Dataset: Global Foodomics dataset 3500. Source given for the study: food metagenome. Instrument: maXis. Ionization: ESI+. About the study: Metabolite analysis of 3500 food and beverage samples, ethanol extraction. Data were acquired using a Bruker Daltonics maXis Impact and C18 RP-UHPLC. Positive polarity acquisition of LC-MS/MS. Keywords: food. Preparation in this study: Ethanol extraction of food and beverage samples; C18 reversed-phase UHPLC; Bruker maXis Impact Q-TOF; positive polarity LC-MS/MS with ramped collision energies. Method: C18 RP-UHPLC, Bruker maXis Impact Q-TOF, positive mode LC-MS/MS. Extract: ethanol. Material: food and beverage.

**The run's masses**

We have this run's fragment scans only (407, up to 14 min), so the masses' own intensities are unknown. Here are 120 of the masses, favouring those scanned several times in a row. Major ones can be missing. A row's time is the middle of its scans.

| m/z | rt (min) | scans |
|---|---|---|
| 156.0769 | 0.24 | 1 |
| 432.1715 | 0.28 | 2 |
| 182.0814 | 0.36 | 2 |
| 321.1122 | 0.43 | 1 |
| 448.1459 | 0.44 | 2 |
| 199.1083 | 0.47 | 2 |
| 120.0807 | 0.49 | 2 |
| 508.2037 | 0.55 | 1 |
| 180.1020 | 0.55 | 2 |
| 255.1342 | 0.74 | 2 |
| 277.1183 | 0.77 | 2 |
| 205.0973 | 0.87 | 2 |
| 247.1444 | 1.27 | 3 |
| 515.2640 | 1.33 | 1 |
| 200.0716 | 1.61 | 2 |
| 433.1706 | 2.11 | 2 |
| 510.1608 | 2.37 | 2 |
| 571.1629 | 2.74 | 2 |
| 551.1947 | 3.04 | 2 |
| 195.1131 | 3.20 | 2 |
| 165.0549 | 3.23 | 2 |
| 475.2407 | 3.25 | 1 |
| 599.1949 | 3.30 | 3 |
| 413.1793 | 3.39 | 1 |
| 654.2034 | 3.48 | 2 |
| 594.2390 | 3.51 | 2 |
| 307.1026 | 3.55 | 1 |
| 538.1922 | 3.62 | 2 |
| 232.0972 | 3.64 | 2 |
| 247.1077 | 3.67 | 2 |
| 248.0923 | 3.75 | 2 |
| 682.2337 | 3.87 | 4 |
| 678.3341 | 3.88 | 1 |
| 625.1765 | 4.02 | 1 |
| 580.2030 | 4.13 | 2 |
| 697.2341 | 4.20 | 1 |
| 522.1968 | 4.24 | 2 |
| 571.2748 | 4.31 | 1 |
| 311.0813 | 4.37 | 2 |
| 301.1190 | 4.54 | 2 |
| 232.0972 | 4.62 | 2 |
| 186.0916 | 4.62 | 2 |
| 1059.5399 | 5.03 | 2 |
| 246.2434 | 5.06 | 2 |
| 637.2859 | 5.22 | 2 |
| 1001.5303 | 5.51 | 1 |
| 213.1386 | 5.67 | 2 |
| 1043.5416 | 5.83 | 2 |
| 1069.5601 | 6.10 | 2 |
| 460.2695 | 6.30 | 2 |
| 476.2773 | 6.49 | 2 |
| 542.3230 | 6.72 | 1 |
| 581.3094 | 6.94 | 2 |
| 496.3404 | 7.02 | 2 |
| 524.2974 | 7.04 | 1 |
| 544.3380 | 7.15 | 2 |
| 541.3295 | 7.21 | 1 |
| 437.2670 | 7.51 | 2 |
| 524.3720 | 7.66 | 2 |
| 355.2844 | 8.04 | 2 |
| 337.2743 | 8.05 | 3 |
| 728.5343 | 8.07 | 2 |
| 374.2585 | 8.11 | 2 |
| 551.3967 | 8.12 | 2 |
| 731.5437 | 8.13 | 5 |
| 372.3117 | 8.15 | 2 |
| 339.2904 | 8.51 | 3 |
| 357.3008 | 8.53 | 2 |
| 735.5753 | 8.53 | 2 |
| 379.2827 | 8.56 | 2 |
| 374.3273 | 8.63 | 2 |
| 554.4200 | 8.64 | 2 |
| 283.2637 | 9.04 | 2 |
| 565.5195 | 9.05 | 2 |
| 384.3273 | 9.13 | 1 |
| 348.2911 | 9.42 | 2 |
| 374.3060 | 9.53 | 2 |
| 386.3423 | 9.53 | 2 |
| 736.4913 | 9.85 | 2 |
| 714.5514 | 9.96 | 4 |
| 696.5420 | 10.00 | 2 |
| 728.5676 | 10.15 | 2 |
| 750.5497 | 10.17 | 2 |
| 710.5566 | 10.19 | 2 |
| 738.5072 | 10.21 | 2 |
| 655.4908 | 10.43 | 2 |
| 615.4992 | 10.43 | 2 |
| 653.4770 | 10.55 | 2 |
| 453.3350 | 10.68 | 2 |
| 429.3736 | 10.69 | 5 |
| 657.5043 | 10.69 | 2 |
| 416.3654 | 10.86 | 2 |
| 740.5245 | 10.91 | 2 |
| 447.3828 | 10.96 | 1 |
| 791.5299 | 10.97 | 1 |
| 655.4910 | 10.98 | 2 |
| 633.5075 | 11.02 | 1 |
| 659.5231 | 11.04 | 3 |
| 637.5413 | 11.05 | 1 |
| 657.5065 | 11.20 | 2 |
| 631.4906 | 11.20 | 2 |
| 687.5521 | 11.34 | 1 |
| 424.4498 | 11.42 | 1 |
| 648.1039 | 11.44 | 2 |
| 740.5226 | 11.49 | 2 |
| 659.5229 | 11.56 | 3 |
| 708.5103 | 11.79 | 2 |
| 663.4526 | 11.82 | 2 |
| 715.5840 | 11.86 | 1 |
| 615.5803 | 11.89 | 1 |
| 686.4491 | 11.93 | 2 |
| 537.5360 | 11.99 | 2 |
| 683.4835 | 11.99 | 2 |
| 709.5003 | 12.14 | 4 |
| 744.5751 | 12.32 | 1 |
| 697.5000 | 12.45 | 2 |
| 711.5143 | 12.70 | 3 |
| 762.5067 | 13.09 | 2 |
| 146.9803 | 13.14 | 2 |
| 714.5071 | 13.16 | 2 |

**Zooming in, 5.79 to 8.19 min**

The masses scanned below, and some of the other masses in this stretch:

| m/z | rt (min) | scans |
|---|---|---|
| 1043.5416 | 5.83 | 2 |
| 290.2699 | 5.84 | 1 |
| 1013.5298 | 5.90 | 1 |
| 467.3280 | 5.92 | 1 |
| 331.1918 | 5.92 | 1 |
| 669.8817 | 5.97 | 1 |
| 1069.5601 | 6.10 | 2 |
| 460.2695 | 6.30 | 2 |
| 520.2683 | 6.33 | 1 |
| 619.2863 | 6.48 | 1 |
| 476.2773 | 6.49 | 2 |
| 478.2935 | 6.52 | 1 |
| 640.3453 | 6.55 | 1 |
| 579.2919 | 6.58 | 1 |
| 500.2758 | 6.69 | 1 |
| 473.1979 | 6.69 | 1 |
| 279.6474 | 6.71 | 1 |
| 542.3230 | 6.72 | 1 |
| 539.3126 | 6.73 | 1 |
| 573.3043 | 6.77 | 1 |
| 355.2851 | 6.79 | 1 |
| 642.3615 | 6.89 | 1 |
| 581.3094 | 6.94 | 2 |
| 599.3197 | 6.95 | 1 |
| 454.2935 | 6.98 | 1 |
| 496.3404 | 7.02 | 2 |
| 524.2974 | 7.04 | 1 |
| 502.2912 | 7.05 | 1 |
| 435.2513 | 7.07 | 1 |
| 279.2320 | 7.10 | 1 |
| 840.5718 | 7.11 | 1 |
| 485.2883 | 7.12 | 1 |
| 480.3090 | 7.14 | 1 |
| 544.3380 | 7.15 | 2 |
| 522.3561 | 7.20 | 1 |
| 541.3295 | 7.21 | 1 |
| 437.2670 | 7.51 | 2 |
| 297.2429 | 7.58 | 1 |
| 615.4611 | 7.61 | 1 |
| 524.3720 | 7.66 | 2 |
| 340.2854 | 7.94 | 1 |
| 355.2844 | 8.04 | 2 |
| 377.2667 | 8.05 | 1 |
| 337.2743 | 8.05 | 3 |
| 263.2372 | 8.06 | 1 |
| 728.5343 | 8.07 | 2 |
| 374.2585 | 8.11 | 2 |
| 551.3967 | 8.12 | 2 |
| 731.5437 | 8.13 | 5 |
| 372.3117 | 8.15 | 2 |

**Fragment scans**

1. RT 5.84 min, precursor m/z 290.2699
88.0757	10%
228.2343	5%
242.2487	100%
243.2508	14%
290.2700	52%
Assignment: C16H36NO3+; most likely C16H35NO3 as [M+H]+. No structure assigned. (p = 0.81). Class: Organonitrogen compounds.
Assigned peaks: 88.0757: C4H10NO+; 242.2487: C15H32NO+; 290.2700: C16H36NO3+ (precursor)
Ranked candidates for C16H35NO3 [M+H]+: N,N-bis(2-hydroxyethyl)dodecan-1-amine oxide, CCCCCCCCCCCC[N+]([O-])(CCO)CCO: 0.46; not listed: 0.54

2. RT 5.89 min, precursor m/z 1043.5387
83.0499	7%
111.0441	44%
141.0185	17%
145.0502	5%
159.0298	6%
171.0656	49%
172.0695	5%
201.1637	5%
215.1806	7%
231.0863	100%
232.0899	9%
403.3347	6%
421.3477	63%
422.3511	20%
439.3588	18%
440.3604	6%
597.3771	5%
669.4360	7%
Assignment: C52H83O21+; most likely C52H82O21 as [M+H]+. No structure assigned. (p = 0.97). Class: Prenol lipids.
Assigned peaks: 83.0499: C5H7O+; 111.0441: C6H7O2+; 141.0185: C6H5O4+; 145.0502: C6H9O4+; 171.0656: C8H11O4+; 201.1637: C15H21+; 231.0863: C10H15O6+; 403.3347: C30H43+; 421.3477: C30H45O+; 597.3771: C36H53O7+; 669.4360: C40H61O8+

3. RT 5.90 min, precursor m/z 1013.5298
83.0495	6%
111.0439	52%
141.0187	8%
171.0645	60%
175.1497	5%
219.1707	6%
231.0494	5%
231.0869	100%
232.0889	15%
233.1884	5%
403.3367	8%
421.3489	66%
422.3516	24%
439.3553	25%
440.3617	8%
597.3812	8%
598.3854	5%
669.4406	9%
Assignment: C51H81O20+; most likely C51H80O20 as [M+H]+. No structure assigned. This scan alone may not settle the call. (p = 0.71).
Assigned peaks: 83.0495: C5H7O+; 111.0439: C6H7O2+; 141.0187: C6H5O4+; 171.0645: C8H11O4+; 231.0494: C9H11O7+; 231.0869: C10H15O6+; 403.3367: C30H43+; 669.4406: C33H65O13+
Ranked candidates for C51H80O20 [M+H]+: CC1OC(OC2C(OC3C(OC4CCC5(C)C(CCC6(C)C5CC=C5C7CC(C)(C)CC(OC=CC(=O)O)C7(C)CCC56C)C4(C)CO)OC(C(=O)O)C(O)C3O)OC(CO)C(O)C2O)C(O)C(O)C1O: 0.36; not listed: 0.64

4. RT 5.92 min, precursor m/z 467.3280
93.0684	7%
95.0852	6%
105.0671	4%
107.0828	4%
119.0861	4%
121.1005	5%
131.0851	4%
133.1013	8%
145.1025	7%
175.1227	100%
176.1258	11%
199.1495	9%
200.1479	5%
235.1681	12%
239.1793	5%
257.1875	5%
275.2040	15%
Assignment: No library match. No formula scored well. Fragments with one fitting formula: 133.1013 C10H13+, 95.0852 C7H11+.

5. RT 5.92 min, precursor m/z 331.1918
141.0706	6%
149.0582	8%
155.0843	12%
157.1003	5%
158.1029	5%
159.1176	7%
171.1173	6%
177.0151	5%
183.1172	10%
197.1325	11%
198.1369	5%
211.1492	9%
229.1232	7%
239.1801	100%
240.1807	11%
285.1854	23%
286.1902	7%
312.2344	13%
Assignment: Composition C20H27O4+; not identified further. (p = 1.00).
Assigned peaks: 141.0706: C11H9+; 157.1003: C12H13+; 159.1176: C12H15+; 171.1173: C13H15+; 183.1172: C14H15+; 197.1325: C15H17+; 229.1232: C15H17O2+; 239.1801: C18H23+; 285.1854: C19H25O2+

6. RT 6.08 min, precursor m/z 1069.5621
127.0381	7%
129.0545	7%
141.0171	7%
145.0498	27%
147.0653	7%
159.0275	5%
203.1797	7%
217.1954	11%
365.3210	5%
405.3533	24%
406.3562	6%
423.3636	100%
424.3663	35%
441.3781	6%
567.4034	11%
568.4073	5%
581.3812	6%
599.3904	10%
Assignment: Composition C54H85O21+; not identified further.

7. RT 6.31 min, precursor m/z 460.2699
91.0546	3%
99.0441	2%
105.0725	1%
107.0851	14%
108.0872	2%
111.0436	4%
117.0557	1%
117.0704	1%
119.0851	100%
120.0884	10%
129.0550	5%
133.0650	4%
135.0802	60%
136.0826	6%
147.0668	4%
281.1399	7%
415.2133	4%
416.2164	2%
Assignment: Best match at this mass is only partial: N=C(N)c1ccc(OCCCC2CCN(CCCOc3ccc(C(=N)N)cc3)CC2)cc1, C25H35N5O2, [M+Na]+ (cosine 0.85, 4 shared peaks). No formula scored well. Fragments with one fitting formula: 135.0802 C9H11O+, 129.0550 C6H9O3+, 119.0851 C9H11+, 107.0851 C8H11+.

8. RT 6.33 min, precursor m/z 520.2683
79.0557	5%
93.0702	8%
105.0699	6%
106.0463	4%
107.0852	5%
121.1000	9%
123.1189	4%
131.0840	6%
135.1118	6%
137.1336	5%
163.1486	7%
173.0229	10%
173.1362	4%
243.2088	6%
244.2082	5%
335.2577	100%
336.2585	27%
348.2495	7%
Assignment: Composition C24H43NO9P+; not identified further. (p = 0.96). Class: Glycerophospholipids.
Assigned peaks: 93.0702: C7H9+; 105.0699: C8H9+; 107.0852: C8H11+; 163.1486: C12H19+; 335.2577: C21H35O3+

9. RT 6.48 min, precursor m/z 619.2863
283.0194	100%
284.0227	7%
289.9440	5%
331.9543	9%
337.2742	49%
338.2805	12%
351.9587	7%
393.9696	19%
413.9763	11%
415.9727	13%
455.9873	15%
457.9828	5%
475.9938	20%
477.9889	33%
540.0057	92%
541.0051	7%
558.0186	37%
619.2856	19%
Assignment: Likely the lipid LPI 18:2 (C27H49O12P, [M+Na]+). Much of the strong signal is not assigned to this ion.

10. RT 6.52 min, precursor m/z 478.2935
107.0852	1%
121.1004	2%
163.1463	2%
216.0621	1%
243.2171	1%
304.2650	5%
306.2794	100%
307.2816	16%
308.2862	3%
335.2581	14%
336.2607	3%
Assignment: C23H45NO7P+; most likely C23H44NO7P as [M+H]+. No structure assigned. (p = 0.80). Class: Glycerophospholipids.
Assigned peaks: 306.2794: C20H36NO+; 335.2581: C21H35O3+
Ranked candidates for C23H44NO7P [M+H]+: GP-NAE 18:2, CCCCCC=CCC=CCCCCCCCC(=O)NCCOP(=O)(O)OCC(O)CO: 0.35; not listed: 0.65

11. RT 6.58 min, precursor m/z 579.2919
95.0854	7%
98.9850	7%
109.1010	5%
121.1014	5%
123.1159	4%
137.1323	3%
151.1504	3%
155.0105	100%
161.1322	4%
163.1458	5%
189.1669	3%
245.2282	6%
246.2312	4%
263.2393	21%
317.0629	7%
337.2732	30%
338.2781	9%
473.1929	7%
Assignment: Ion formula probably C27H48O11P+. (p = 0.80). Class: Glycerophospholipids.
Assigned peaks: 95.0854: C7H11+; 98.9850: H4O4P+; 109.1010: C8H13+; 121.1014: C9H13+; 123.1159: C9H15+; 155.0105: C3H8O5P+; 161.1322: C12H17+; 317.0629: C9H18O10P+; 337.2732: C21H37O3+

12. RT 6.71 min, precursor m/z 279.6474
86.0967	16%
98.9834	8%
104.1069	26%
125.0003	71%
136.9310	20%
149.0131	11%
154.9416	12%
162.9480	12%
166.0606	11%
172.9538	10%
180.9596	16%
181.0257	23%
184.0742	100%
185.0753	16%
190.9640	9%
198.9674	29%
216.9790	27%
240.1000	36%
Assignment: Reads as inorganic or metal-containing ion. This scan alone may not settle the call. (p = 0.77)

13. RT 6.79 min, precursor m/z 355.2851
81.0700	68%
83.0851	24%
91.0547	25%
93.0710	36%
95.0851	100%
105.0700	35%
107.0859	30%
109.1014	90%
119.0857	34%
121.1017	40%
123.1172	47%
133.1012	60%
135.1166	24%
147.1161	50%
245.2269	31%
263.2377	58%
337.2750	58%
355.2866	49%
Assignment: C21H39O4+; most likely C21H38O4 as [M+H]+. No structure assigned. (p = 0.98). Class: Fatty Acyls.
Assigned peaks: 81.0700: C6H9+; 83.0851: C6H11+; 91.0547: C7H7+; 95.0851: C7H11+; 105.0700: C8H9+; 107.0859: C8H11+; 109.1014: C8H13+; 119.0857: C9H11+; 121.1017: C9H13+; 123.1172: C9H15+; 133.1012: C10H13+; 135.1166: C10H15+; 147.1161: C11H15+; 245.2269: C18H29+; 263.2377: C18H31O+; 355.2866: C21H39O4+ (precursor)

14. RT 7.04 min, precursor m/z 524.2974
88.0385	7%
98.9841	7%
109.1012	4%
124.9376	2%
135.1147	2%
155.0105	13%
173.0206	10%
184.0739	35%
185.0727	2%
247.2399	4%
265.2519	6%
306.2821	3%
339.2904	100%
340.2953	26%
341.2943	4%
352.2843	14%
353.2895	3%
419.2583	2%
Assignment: Tentatively the lipid LPS 18:1 (C24H46NO9P, [M+H]+). (p = 0.66).
Assigned peaks: 88.0385: C3H6NO2+; 98.9841: H4O4P+; 155.0105: C3H8O5P+; 173.0206: C3H10O6P+; 184.0739: C5H15NO4P+; 265.2519: C18H33O+; 339.2904: C21H39O3+; 352.2843: C21H38NO3+

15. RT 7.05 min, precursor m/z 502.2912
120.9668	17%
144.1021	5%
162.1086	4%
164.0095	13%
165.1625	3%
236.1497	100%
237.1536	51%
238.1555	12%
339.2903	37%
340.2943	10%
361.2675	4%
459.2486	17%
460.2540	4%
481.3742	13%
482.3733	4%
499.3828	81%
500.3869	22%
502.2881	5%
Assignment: Composition C23H46NNaO7P+; not identified further. This ion alone may not settle the call.

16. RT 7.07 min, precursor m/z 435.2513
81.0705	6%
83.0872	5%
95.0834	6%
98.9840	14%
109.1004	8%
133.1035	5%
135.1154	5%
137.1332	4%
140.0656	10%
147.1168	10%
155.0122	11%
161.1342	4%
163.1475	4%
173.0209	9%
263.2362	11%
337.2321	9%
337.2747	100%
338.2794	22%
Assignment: Tentatively the lipid LPA 18:2 (C21H39O7P, [M+H]+). (p = 0.64).
Assigned peaks: 81.0705: C6H9+; 98.9840: H4O4P+; 109.1004: C8H13+; 137.1332: C10H17+; 147.1168: C11H15+; 163.1475: C12H19+; 173.0209: C3H10O6P+; 263.2362: C18H31O+; 337.2747: C21H37O3+

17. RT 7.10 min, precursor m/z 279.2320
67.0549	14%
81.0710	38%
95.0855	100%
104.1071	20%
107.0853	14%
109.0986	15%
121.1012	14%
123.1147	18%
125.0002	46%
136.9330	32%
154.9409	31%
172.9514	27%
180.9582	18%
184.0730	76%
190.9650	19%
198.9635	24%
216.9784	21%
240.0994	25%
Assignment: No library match. No formula scored well. Fragments with one fitting formula: 121.1012 C9H13+, 107.0853 C8H11+, 95.0855 C7H11+.

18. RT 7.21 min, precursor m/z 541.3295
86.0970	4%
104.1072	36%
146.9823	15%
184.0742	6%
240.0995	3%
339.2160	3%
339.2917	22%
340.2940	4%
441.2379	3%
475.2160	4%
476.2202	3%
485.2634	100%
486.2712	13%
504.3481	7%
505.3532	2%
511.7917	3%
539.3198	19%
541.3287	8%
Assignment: Ion formula probably C29H50O7P+. This ion alone may not settle the call.

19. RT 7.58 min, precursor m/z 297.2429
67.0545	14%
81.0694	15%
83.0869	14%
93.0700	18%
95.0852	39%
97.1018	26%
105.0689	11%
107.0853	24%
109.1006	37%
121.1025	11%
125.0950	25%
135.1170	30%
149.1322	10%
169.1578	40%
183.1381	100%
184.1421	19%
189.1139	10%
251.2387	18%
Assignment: Composition C18H33O3+; not identified further. (p = 1.00).
Assigned peaks: 67.0545: C5H7+; 81.0694: C6H9+; 93.0700: C7H9+; 95.0852: C7H11+; 97.1018: C7H13+; 105.0689: C8H9+; 107.0853: C8H11+; 109.1006: C8H13+; 135.1170: C10H15+; 149.1322: C11H17+; 169.1578: C11H21O+; 183.1381: C11H19O2+

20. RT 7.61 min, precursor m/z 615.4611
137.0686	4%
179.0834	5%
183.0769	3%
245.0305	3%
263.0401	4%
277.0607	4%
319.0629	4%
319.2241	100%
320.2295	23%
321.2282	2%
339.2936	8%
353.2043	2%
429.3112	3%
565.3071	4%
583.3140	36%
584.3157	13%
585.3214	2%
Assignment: Composition C36H64NaO6+; not identified further. This ion alone may not settle the call. (p = 0.97).
Assigned peaks: 319.2241: C18H32NaO3+

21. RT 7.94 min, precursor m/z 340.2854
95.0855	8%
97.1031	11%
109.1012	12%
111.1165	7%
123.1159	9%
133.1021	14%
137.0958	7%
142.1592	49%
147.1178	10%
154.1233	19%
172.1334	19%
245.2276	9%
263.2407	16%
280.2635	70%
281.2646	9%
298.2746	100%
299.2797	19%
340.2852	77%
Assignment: Composition C20H38NO3+; not identified further. (p = 1.00).
Assigned peaks: 95.0855: C7H11+; 109.1012: C8H13+; 111.1165: C8H15+; 123.1159: C9H15+; 133.1021: C10H13+; 137.0958: C9H13O+; 142.1592: C9H20N+; 154.1233: C9H16NO+; 172.1334: C9H18NO2+; 280.2635: C18H34NO+; 298.2746: C18H36NO2+; 340.2852: C20H38NO3+ (precursor)

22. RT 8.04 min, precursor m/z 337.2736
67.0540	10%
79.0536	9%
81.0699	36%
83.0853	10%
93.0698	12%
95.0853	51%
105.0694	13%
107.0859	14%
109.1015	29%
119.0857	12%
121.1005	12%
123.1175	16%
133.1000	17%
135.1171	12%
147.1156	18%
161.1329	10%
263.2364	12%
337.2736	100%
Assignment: C21H37O3+; most likely C21H38O4 as [M+H-H2O]+. No structure assigned. (p = 0.87).
Assigned peaks: 67.0540: C5H7+; 79.0536: C6H7+; 81.0699: C6H9+; 83.0853: C6H11+; 93.0698: C7H9+; 95.0853: C7H11+; 105.0694: C8H9+; 107.0859: C8H11+; 109.1015: C8H13+; 119.0857: C9H11+; 121.1005: C9H13+; 123.1175: C9H15+; 135.1171: C10H15+; 161.1329: C12H17+; 263.2364: C18H31O+; 337.2736: C21H37O3+ (precursor)

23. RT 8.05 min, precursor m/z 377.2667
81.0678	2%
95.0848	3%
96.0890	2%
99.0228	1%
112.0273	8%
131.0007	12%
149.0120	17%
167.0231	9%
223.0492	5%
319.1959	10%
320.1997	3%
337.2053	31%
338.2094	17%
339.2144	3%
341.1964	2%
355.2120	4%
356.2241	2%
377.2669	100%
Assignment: Composition C21H38NaO4+; not identified further. This ion alone may not settle the call.

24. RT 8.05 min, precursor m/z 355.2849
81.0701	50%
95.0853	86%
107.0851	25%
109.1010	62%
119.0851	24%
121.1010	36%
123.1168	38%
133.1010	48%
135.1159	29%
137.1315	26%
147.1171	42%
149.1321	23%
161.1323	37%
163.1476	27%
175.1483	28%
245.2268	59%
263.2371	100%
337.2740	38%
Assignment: Comes out with scan 22, and the two masses fit one molecule, C21H38O4, as [M+H-H2O]+ there and [M+H]+ here. So this ion is probably C21H39O4+.
Assigned peaks: 81.0701: C6H9+; 95.0853: C7H11+; 107.0851: C8H11+; 109.1010: C8H13+; 119.0851: C9H11+; 121.1010: C9H13+; 123.1168: C9H15+; 133.1010: C10H13+; 135.1159: C10H15+; 147.1171: C11H15+; 149.1321: C11H17+; 161.1323: C12H17+; 163.1476: C12H19+; 175.1483: C13H19+; 245.2268: C18H29+; 263.2371: C18H31O+; 337.2740: C21H37O3+

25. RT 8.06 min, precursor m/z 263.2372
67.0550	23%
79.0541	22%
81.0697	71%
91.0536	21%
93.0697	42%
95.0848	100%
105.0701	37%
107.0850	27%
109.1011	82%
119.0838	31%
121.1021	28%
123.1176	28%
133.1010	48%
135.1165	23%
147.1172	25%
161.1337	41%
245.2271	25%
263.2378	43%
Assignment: Composition C18H31O+; not identified further. (p = 1.00). Class: Fatty Acyls.
Assigned peaks: 67.0550: C5H7+; 79.0541: C6H7+; 81.0697: C6H9+; 91.0536: C7H7+; 93.0697: C7H9+; 95.0848: C7H11+; 105.0701: C8H9+; 107.0850: C8H11+; 109.1011: C8H13+; 121.1021: C9H13+; 123.1176: C9H15+; 133.1010: C10H13+; 135.1165: C10H15+; 147.1172: C11H15+; 245.2271: C18H29+; 263.2378: C18H31O+ (precursor)

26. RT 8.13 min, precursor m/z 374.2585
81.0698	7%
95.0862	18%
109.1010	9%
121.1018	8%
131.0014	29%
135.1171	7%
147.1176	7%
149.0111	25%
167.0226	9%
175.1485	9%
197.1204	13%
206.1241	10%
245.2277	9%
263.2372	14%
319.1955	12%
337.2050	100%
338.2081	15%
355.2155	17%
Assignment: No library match. No formula scored well. Fragments with one fitting formula: 135.1171 C10H15+, 109.1010 C8H13+, 81.0698 C6H9+.

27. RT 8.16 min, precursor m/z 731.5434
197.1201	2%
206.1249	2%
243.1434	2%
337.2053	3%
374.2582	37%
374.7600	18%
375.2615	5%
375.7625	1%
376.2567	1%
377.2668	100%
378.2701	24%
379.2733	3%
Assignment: Composition C42H76NaO8+; not identified further. This scan alone may not settle the call. (p = 0.92).
Assigned peaks: 377.2668: C21H38NaO4+

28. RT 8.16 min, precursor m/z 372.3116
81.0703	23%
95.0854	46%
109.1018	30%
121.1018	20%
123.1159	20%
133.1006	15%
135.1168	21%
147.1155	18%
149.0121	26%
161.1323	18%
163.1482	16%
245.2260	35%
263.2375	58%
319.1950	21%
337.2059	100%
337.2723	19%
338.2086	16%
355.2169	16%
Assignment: Composition C21H42NO4+; not identified further. (p = 1.00).
Assigned peaks: 81.0703: C6H9+; 95.0854: C7H11+; 109.1018: C8H13+; 121.1018: C9H13+; 123.1159: C9H15+; 133.1006: C10H13+; 135.1168: C10H15+; 161.1323: C12H17+; 163.1482: C12H19+; 245.2260: C18H29+; 263.2375: C18H31O+

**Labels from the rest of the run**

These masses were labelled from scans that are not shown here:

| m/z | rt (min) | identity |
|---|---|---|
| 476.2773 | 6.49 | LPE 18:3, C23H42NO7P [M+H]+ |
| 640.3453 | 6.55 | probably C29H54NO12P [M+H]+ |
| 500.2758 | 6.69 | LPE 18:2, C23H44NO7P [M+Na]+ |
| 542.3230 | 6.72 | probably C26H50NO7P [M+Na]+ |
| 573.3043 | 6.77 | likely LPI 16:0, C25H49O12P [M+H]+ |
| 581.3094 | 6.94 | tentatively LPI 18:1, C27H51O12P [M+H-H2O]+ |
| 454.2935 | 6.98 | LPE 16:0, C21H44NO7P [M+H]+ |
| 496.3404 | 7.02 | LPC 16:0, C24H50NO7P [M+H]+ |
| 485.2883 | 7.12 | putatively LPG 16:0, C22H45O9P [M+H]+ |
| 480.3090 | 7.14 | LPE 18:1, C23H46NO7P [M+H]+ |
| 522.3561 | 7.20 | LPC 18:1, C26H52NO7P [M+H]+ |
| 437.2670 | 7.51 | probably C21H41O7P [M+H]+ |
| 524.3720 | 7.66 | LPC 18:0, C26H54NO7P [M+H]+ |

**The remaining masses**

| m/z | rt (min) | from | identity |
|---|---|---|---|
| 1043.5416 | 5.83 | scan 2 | probably C52H82O21 [M+H]+ |
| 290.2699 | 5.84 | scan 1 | probably C16H35NO3 [M+H]+ |
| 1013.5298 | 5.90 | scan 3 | probably C51H80O20 [M+H]+ |
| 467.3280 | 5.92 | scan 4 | unassigned |
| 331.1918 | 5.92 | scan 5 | C20H27O4+ |
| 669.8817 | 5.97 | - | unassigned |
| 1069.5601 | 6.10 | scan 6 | probably C54H85O21+ |
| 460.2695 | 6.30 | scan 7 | unassigned |
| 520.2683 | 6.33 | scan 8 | C24H43NO9P+ |
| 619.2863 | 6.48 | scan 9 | likely LPI 18:2, C27H49O12P [M+Na]+ (the spectrum may be mixed) |
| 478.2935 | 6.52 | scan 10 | probably C23H44NO7P [M+H]+ |
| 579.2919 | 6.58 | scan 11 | tentatively C27H48O11P+ |
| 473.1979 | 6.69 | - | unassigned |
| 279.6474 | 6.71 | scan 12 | probably an inorganic or metal-containing ion |
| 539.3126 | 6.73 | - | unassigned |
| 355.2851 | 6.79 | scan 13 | probably C21H38O4 [M+H]+ |
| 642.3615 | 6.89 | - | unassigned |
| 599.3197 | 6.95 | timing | probably [M+H]+ of the molecule that gives 581.3094 (tentatively LPI 18:1) |
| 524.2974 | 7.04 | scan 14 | tentatively LPS 18:1, C24H46NO9P [M+H]+ |
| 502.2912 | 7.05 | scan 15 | probably C23H46NNaO7P+ |
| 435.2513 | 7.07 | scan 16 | tentatively LPA 18:2, C21H39O7P [M+H]+ |
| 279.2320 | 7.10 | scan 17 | unassigned |
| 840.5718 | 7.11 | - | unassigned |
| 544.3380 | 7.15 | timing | probably [M+Na]+ of the molecule that gives 522.3561 (LPC 18:1) |
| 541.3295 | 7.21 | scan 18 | tentatively C29H50O7P+ |
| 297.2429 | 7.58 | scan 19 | C18H33O3+ |
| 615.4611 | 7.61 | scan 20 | probably C36H64NaO6+ |
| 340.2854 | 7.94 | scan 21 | C20H38NO3+ |
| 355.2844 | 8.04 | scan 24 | probably C21H38O4 [M+H]+ |
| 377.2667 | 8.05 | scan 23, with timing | probably [M+Na]+ of the molecule that gives 355.2844 (C21H38O4) |
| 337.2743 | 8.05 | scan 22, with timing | probably [M+H-H2O]+ of the molecule that gives 355.2844 (C21H38O4) |
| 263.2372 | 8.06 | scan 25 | C18H31O+ |
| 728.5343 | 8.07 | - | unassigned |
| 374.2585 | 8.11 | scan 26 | unassigned |
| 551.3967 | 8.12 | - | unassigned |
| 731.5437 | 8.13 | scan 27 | probably C42H76NaO8+ |
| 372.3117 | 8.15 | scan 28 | C21H42NO4+ |

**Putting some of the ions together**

- At 6.94 min, 2 masses probably come from one molecule, tentatively LPI 18:1 (C27H51O12P): 581.3094 [M+H-H2O]+ and 599.3197 [M+H]+.
- At 7.20 min, 2 masses probably come from one molecule, LPC 18:1 (C26H52NO7P): 522.3561 [M+H]+ and 544.3380 [M+Na]+.
- At 8.04 min, 3 masses probably come from one molecule, C21H38O4: 355.2844 [M+H]+, 377.2667 [M+Na]+ and 337.2743 [M+H-H2O]+.